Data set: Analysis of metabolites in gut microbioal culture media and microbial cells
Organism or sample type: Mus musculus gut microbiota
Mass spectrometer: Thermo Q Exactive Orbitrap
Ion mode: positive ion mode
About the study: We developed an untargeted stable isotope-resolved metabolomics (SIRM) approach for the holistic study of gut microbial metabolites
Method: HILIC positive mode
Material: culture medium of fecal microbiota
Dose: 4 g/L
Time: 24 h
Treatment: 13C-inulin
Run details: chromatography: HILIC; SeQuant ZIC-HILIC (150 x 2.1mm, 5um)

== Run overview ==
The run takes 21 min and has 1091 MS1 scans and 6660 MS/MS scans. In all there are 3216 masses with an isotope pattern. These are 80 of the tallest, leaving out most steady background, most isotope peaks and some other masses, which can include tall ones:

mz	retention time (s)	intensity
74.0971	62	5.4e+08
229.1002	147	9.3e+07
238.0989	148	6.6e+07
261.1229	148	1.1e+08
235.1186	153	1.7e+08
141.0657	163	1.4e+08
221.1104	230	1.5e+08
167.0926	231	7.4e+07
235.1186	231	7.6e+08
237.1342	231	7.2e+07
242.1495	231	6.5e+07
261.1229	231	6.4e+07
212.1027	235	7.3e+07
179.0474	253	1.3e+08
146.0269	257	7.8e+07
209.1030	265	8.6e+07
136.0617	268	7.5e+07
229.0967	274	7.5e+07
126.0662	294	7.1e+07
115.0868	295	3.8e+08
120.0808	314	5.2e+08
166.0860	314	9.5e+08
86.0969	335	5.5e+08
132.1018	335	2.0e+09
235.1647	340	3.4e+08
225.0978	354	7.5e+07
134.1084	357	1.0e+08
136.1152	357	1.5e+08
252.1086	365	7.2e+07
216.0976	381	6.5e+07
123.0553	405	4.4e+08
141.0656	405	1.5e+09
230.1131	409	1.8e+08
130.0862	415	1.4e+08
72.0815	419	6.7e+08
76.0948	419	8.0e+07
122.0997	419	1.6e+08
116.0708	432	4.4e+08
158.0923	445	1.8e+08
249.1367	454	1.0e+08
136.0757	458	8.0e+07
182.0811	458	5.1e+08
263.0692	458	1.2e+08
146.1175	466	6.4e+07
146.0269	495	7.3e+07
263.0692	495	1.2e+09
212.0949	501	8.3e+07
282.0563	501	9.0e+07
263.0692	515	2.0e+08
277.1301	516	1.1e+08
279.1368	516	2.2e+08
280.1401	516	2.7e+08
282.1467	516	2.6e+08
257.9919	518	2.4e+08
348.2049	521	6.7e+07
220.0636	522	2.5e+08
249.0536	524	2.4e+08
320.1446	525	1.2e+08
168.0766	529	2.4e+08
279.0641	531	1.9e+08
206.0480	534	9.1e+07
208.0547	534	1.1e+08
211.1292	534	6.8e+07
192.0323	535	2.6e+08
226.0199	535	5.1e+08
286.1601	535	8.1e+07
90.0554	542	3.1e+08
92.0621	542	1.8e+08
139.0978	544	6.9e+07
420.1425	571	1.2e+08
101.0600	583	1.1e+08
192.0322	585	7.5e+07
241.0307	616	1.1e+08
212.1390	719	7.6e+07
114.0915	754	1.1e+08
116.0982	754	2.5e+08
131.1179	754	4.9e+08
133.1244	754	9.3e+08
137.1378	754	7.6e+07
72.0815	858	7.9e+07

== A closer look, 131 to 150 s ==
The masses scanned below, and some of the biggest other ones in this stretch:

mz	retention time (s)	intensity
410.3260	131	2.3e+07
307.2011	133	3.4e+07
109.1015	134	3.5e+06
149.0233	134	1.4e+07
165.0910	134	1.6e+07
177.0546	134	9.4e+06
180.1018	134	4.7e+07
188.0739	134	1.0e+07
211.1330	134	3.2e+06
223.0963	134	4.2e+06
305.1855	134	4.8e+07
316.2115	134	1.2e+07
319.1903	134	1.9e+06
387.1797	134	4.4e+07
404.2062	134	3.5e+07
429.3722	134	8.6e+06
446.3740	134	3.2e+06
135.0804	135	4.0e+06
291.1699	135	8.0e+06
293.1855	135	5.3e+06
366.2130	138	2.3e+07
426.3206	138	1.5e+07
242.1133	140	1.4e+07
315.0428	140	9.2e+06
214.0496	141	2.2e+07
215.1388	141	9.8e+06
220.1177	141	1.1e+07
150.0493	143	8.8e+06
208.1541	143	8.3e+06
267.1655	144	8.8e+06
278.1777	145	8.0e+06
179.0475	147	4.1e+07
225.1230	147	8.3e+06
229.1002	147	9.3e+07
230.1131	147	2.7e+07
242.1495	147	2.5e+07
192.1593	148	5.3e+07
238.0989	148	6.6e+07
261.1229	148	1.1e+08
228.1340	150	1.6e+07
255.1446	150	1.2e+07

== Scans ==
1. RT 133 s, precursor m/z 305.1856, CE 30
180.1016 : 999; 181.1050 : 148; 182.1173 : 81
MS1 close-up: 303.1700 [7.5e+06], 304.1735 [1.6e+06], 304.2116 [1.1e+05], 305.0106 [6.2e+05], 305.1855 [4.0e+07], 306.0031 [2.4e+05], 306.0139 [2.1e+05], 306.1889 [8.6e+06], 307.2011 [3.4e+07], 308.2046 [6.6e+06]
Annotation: Best formula C17H24N2O3 as [M+H]+; not identified further.
Peak formulas, by exact mass: m/z 180.1016 C10H14NO2+ | m/z 182.1173 C10H16NO2+

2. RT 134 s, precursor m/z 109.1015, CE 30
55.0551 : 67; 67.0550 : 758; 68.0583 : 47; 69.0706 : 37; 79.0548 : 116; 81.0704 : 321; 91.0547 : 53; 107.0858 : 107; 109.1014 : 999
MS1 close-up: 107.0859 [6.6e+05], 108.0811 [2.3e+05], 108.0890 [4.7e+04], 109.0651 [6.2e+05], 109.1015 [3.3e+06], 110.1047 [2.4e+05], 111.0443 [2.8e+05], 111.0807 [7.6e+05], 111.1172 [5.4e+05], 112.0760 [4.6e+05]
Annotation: Composition C8H13+; not identified further. May be an in-source fragment.
Peak formulas, by exact mass: m/z 55.0551 C4H7+ loss of C4H6 | m/z 67.0550 C5H7+ loss of C3H6 | m/z 69.0706 C5H9+ loss of C3H4 | m/z 79.0548 C6H7+ loss of C2H6 | m/z 81.0704 C6H9+ loss of C2H4 | m/z 109.1014 C8H13+ precursor

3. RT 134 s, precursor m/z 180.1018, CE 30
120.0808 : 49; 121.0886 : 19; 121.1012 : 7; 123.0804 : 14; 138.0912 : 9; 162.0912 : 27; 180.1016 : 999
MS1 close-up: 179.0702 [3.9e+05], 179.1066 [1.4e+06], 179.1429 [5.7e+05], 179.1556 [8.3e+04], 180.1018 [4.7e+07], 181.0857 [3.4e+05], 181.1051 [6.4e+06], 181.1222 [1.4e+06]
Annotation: Elutes with scan 1, whose fragments include this mass, so it may be a piece broken off in the ion source. Without that clue: Composition C10H14NO2+; not identified further. Class: Pyridines and derivatives.
Peak formulas, by exact mass: m/z 120.0808 C8H10N+ loss of C2H4O2 | m/z 121.0886 C8H11N+• | m/z 121.1012 C9H13+ loss of CHNO2 | m/z 123.0804 C8H11O+ loss of C2H3NO | m/z 138.0912 C8H12NO+ loss of C2H2O | m/z 162.0912 C10H12NO+ loss of H2O | m/z 180.1016 C10H14NO2+ precursor

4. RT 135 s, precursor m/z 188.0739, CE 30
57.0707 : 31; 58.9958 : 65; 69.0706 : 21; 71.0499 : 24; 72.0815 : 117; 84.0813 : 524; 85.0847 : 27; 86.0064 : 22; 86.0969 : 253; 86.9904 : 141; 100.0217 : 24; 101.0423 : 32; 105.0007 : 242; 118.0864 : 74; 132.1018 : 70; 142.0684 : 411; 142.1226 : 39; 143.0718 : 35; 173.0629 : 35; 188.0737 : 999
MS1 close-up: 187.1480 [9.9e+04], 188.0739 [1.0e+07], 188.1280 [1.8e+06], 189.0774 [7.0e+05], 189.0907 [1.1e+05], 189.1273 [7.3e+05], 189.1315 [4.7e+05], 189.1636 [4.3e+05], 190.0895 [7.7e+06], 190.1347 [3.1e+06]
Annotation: Composition C8H14NO2S+; not identified further. Class: Carboxylic acids and derivatives.
Peak formulas, by exact mass: m/z 57.0707 C4H9+ | m/z 58.9958 C2H3S+ | m/z 69.0706 C5H9+ | m/z 71.0499 C4H7O+ | m/z 72.0815 C4H10N+ | m/z 84.0813 C5H10N+ | m/z 86.0064 C3H4NS+ | m/z 86.0969 C5H12N+ | m/z 86.9904 C3H3OS+ | m/z 100.0217 C4H6NS+ loss of C4H8O2 | m/z 101.0423 C5H9S+ loss of C3H5NO2 | m/z 105.0007 C3H5O2S+ loss of C5H9N | m/z 118.0864 C5H12NO2+ loss of C3H2S | m/z 142.0684 C7H12NS+ loss of CH2O2 | m/z 188.0737 C8H14NO2S+ precursor

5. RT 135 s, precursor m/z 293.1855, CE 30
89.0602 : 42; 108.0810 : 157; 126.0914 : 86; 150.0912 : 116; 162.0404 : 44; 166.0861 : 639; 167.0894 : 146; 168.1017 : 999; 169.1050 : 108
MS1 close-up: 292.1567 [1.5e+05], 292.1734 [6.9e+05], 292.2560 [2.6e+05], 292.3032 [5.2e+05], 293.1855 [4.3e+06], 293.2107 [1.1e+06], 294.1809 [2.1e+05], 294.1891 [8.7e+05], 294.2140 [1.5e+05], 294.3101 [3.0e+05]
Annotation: Best ion formula, uncertain: C16H25N2O3+. The call may need more than this one scan.
Peak formulas, by exact mass: m/z 108.0810 C7H10N+ | m/z 126.0914 C7H12NO+ | m/z 150.0912 C9H12NO+ | m/z 166.0861 C9H12NO2+ | m/z 168.1017 C9H14NO2+

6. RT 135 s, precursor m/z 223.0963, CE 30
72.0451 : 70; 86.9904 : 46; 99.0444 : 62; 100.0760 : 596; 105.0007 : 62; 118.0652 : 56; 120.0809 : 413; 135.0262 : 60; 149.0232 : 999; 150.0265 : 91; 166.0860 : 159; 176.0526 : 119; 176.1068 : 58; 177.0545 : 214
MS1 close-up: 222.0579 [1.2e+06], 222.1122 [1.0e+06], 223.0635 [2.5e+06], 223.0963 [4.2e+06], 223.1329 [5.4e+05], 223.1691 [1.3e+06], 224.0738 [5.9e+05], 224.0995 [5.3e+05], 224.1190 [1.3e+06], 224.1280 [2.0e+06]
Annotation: Low-mass fragments fit 120.0809 C8H10N+, 118.0652 C8H8N+, 100.0760 C5H10NO+, 99.0444 C5H7O2+, 72.0451 C3H6NO+. Possible markers: 120.0809 (phenylalanine immonium). The spectrum may be mixed.

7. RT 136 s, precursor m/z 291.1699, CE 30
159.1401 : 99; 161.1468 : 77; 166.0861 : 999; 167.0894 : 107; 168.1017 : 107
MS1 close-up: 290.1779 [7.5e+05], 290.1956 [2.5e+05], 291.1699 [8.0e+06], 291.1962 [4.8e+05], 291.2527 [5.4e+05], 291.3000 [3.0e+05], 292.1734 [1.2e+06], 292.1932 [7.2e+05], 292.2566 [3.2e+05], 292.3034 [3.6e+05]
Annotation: Best ion formula, uncertain: C16H23N2O3+. Another ion of the same compound would help confirm this.
Peak formulas, by exact mass: m/z 166.0861 C9H12NO2+ | m/z 168.1017 C9H14NO2+

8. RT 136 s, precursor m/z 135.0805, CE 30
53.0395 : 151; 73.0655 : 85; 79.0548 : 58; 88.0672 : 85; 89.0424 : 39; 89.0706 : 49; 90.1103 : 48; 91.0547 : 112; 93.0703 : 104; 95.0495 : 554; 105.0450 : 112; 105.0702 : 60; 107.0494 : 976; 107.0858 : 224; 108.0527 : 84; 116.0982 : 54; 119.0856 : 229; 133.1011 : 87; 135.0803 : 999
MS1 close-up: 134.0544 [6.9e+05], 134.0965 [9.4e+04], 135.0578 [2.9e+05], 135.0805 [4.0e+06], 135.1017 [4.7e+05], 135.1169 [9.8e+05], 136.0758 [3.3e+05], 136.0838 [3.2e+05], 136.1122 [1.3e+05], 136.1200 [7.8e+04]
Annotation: Composition C9H11O+; not identified further. Class: Phenol ethers.
Peak formulas, by exact mass: m/z 53.0395 C4H5+ loss of C5H6O | m/z 79.0548 C6H7+ loss of C3H4O | m/z 91.0547 C7H7+ loss of C2H4O | m/z 93.0703 C7H9+ loss of C2H2O | m/z 95.0495 C6H7O+ loss of C3H4 | m/z 105.0702 C8H9+ loss of CH2O | m/z 107.0494 C7H7O+ loss of C2H4 | m/z 107.0858 C8H11+ loss of CO | m/z 135.0803 C9H11O+ precursor

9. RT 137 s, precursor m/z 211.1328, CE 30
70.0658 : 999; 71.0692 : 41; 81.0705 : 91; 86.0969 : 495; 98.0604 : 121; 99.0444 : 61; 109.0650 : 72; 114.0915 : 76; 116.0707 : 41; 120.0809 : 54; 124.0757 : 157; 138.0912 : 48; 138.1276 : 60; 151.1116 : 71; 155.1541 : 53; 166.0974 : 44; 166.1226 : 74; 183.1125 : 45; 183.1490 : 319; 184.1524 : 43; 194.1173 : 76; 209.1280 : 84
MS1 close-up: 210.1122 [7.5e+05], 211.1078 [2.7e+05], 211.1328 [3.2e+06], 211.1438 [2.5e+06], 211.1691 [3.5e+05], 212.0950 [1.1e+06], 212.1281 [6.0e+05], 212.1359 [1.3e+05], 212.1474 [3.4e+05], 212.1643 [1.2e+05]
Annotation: Low-mass fragments fit 166.1226 C10H16NO+, 151.1116 C10H15O+, 138.1276 C9H16N+, 109.0650 C7H9O+, 99.0444 C5H7O2+, 86.0969 C5H12N+, 81.0705 C6H9+. Possible markers: 86.0969 (leucine or isoleucine immonium). The spectrum may be mixed.

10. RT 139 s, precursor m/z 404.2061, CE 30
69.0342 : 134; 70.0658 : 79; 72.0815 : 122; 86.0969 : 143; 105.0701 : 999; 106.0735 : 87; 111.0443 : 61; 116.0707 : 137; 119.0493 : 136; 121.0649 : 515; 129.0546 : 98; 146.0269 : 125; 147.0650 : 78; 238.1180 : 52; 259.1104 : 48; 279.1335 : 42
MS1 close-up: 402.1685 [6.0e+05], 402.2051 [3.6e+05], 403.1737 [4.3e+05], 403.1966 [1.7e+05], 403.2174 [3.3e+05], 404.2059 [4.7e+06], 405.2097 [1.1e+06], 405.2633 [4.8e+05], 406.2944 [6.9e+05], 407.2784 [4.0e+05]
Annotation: C22H30NO6+; most likely C22H26O6 as [M+NH4]+. No structure assigned.
Peak formulas, by exact mass: m/z 69.0342 C4H5O+ | m/z 105.0701 C8H9+ | m/z 111.0443 C6H7O2+ | m/z 119.0493 C8H7O+ | m/z 121.0649 C8H9O+ | m/z 129.0546 C6H9O3+ | m/z 147.0650 C6H11O4+
Candidates for C22H26O6 [M+NH4]+, with the chance of each: Cc1ccc(C2OC3COC(c4ccc(C)cc4)OC3C(C(O)CO)O2)cc1, p=0.47 | Cc1ccc(C2OCC(C(O)C(O)C3COC(c4ccc(C)cc4)O3)O2)cc1, p=0.09 | Cc1ccccc1C1OC2COC(c3ccccc3C)OC2C(C(O)CO)O1, p=0.04 | Cc1ccc(C2OCC(C3OC(c4ccc(C)cc4)OC3C(O)CO)O2)cc1, p=0.03 | none of these, p=0.37

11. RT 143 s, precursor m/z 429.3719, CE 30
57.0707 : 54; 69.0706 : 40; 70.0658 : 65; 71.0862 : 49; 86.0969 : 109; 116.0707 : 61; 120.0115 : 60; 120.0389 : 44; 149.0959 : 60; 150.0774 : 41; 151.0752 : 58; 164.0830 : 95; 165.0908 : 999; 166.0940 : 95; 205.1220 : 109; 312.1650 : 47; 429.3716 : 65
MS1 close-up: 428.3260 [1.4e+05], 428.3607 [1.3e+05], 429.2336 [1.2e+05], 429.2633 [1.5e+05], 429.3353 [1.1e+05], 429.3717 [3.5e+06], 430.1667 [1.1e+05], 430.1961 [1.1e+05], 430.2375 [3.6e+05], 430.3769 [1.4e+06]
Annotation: Low-mass fragments fit 116.0707 C5H10NO2+, 86.0969 C5H12N+, 70.0658 C4H8N+.

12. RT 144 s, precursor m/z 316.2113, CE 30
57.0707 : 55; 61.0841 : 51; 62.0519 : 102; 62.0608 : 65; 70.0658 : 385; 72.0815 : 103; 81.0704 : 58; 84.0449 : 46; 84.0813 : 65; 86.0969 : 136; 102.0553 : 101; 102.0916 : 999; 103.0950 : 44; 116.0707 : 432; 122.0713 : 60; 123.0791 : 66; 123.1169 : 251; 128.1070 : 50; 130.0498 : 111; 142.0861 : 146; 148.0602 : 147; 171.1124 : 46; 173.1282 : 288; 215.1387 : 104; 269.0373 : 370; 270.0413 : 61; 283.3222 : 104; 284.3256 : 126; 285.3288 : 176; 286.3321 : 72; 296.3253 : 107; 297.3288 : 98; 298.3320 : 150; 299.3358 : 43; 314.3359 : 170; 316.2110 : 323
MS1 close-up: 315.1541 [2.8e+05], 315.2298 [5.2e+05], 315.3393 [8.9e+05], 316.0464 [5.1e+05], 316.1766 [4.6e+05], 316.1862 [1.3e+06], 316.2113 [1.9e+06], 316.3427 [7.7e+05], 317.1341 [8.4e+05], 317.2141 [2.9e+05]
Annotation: Best ion formula, uncertain: C16H30NO5+. The spectrum may be mixed.
Peak formulas, by exact mass: m/z 57.0707 C4H9+ | m/z 62.0608 C2H8NO+ | m/z 70.0658 C4H8N+ | m/z 72.0815 C4H10N+ | m/z 81.0704 C6H9+ | m/z 84.0449 C4H6NO+ | m/z 84.0813 C5H10N+ | m/z 86.0969 C5H12N+ | m/z 102.0553 C4H8NO2+ | m/z 102.0916 C5H12NO+ | m/z 116.0707 C5H10NO2+ | m/z 123.1169 C9H15+ | m/z 128.1070 C7H14NO+ | m/z 130.0498 C5H8NO3+ | m/z 142.0861 C7H12NO2+ | m/z 148.0602 C5H10NO4+ | m/z 316.2110 C16H30NO5+ precursor
Candidates for C16H29NO5 [M+H]+, with the chance of each: 4-(decanoylamino)-5-methoxy-5-oxopentanoic acid, CCCCCCCCCC(=O)NC(CCC(=O)O)C(=O)OC, p=0.08 | none of these, p=0.92

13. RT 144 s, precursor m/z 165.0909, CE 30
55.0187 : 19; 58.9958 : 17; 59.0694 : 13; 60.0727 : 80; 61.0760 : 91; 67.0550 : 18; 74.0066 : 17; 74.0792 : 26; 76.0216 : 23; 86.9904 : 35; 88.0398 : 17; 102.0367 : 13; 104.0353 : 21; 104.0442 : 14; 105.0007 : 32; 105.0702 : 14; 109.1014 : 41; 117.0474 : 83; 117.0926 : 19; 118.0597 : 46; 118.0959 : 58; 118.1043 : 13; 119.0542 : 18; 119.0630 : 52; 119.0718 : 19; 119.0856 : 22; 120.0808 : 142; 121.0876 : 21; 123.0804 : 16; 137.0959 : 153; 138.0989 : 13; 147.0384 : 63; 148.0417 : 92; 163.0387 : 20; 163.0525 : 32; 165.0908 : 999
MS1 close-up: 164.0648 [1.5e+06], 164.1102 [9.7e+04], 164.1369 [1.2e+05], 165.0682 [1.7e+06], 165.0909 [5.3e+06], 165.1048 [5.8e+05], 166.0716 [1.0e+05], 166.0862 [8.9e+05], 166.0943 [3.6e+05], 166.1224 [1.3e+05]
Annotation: Mass differences fit CO to 137.0959, C2H2O to 123.0804, CH2O2 to 119.0856. Low-mass fragments fit 137.0959 C9H13O+, 123.0804 C8H11O+, 120.0808 C8H10N+, 119.0856 C9H11+, 109.1014 C8H13+, 105.0702 C8H9+, 67.0550 C5H7+, 61.0760 C2H9N2+. Possible markers: 120.0808 (phenylalanine immonium).

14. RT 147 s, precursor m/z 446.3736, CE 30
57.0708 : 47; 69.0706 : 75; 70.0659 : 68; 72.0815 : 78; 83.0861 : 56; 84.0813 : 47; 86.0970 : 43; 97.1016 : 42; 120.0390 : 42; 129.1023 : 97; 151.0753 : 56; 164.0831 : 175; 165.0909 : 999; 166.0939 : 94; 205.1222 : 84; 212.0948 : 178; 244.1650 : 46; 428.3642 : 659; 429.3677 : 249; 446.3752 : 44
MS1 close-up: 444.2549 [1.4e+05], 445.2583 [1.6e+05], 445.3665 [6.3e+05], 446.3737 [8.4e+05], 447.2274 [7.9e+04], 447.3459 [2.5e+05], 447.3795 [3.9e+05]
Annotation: Formula C27H47N3O2 ([M+H]+), rings plus double bonds: 6. No structure assigned.
Peak formulas, by exact mass: m/z 57.0708 C4H9+ | m/z 69.0706 C5H9+ | m/z 70.0659 C4H8N+ | m/z 72.0815 C4H10N+ | m/z 83.0861 C6H11+ | m/z 84.0813 C5H10N+ | m/z 86.0970 C5H12N+ | m/z 97.1016 C7H13+ | m/z 129.1023 C6H13N2O+ | m/z 151.0753 C9H11O2+ | m/z 164.0831 C10H12O2+• | m/z 165.0909 C10H13O2+ | m/z 205.1222 C13H17O2+ | m/z 428.3642 C27H46N3O+ loss of H2O | m/z 446.3752 C27H48N3O2+ precursor

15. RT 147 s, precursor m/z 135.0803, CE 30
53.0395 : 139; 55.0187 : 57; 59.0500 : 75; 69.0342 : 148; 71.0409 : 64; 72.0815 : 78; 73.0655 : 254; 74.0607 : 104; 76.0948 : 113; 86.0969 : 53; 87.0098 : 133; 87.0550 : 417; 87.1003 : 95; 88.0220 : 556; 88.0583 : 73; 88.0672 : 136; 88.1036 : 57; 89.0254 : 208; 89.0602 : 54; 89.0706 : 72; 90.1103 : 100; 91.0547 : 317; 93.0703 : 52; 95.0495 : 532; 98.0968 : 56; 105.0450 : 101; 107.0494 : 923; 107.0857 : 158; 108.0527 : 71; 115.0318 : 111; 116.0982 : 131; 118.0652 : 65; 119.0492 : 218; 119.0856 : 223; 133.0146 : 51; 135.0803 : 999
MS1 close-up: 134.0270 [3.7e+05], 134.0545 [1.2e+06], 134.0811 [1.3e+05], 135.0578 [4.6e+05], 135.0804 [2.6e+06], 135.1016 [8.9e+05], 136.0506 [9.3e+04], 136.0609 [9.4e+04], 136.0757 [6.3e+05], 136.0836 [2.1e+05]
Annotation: Composition C9H11O+; not identified further.

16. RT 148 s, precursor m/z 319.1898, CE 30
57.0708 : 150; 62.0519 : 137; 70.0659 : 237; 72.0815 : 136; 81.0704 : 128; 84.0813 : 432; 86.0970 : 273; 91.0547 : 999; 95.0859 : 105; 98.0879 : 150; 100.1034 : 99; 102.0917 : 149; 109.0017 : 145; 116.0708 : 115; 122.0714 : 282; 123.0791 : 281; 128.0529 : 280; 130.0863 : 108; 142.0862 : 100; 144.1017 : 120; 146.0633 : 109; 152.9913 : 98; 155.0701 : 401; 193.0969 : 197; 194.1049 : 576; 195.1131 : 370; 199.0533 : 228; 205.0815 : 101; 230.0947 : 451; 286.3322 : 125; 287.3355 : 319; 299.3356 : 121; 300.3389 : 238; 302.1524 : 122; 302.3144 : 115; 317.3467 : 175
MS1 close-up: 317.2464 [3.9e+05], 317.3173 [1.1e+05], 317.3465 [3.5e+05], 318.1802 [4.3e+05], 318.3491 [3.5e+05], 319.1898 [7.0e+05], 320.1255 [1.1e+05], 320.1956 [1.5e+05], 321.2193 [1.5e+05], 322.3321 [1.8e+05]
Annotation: Low-mass fragments fit 155.0701 C8H11O3+, 144.1017 C7H14NO2+, 142.0862 C7H12NO2+, 130.0863 C6H12NO2+, 122.0714 C6H8N3+, 116.0708 C5H10NO2+, 102.0917 C5H12NO+, 95.0859 C7H11+, 91.0547 C7H7+, 86.0970 C5H12N+, 84.0813 C5H10N+, 81.0704 C6H9+, 72.0815 C4H10N+, 70.0659 C4H8N+. Possible markers: 91.0547 (benzyl or tropylium), 86.0970 (leucine or isoleucine immonium), 84.0813 (lysine or pipecolate immonium).

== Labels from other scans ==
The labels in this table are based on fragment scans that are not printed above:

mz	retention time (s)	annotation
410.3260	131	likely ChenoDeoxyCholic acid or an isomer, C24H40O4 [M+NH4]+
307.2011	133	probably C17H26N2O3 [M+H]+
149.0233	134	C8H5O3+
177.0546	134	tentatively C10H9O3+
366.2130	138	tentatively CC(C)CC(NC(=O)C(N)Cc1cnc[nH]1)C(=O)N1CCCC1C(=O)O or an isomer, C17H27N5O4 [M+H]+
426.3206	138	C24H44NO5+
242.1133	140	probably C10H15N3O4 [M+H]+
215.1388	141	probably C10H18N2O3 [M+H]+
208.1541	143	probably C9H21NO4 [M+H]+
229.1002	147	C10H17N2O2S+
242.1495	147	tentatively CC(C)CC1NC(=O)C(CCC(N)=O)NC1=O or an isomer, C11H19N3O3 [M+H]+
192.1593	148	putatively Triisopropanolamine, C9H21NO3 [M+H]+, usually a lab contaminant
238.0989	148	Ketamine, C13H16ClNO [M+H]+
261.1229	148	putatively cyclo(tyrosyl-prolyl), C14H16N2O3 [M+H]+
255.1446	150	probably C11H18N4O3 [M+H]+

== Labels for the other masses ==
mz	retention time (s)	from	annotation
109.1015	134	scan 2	C8H13+
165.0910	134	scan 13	unassigned
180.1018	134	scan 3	C10H14NO2+
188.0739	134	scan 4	C8H14NO2S+
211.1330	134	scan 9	unassigned
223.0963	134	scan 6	unassigned
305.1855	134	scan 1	probably C17H24N2O3 [M+H]+
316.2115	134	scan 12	tentatively C16H30NO5+ (the spectrum may be mixed)
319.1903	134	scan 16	unassigned
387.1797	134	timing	probably [M+H]+ of the molecule that gives 404.2062 (C22H26O6)
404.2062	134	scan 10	probably C22H26O6 [M+NH4]+
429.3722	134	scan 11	unassigned
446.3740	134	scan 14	probably C27H47N3O2 [M+H]+
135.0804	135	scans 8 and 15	C9H11O+
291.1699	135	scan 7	tentatively C16H23N2O3+
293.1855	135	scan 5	tentatively C16H25N2O3+
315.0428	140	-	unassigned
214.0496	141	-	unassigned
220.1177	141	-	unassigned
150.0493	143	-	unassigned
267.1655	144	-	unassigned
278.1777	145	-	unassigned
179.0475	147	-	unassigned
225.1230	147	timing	probably [M+H-NH3]+ of the molecule that gives 242.1495 (tentatively CC(C)CC1NC(=O)C(CCC(N)=O)NC1=O or an isomer)
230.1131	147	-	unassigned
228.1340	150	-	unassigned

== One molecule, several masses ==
- At 134 s, 2 masses probably come from one molecule, C22H26O6: 404.2062 [M+NH4]+ and 387.1797 [M+H]+.
- At 147 s, 2 masses probably come from one molecule, tentatively CC(C)CC1NC(=O)C(CCC(N)=O)NC1=O or an isomer (C11H19N3O3): 242.1495 [M+H]+ and 225.1230 [M+H-NH3]+.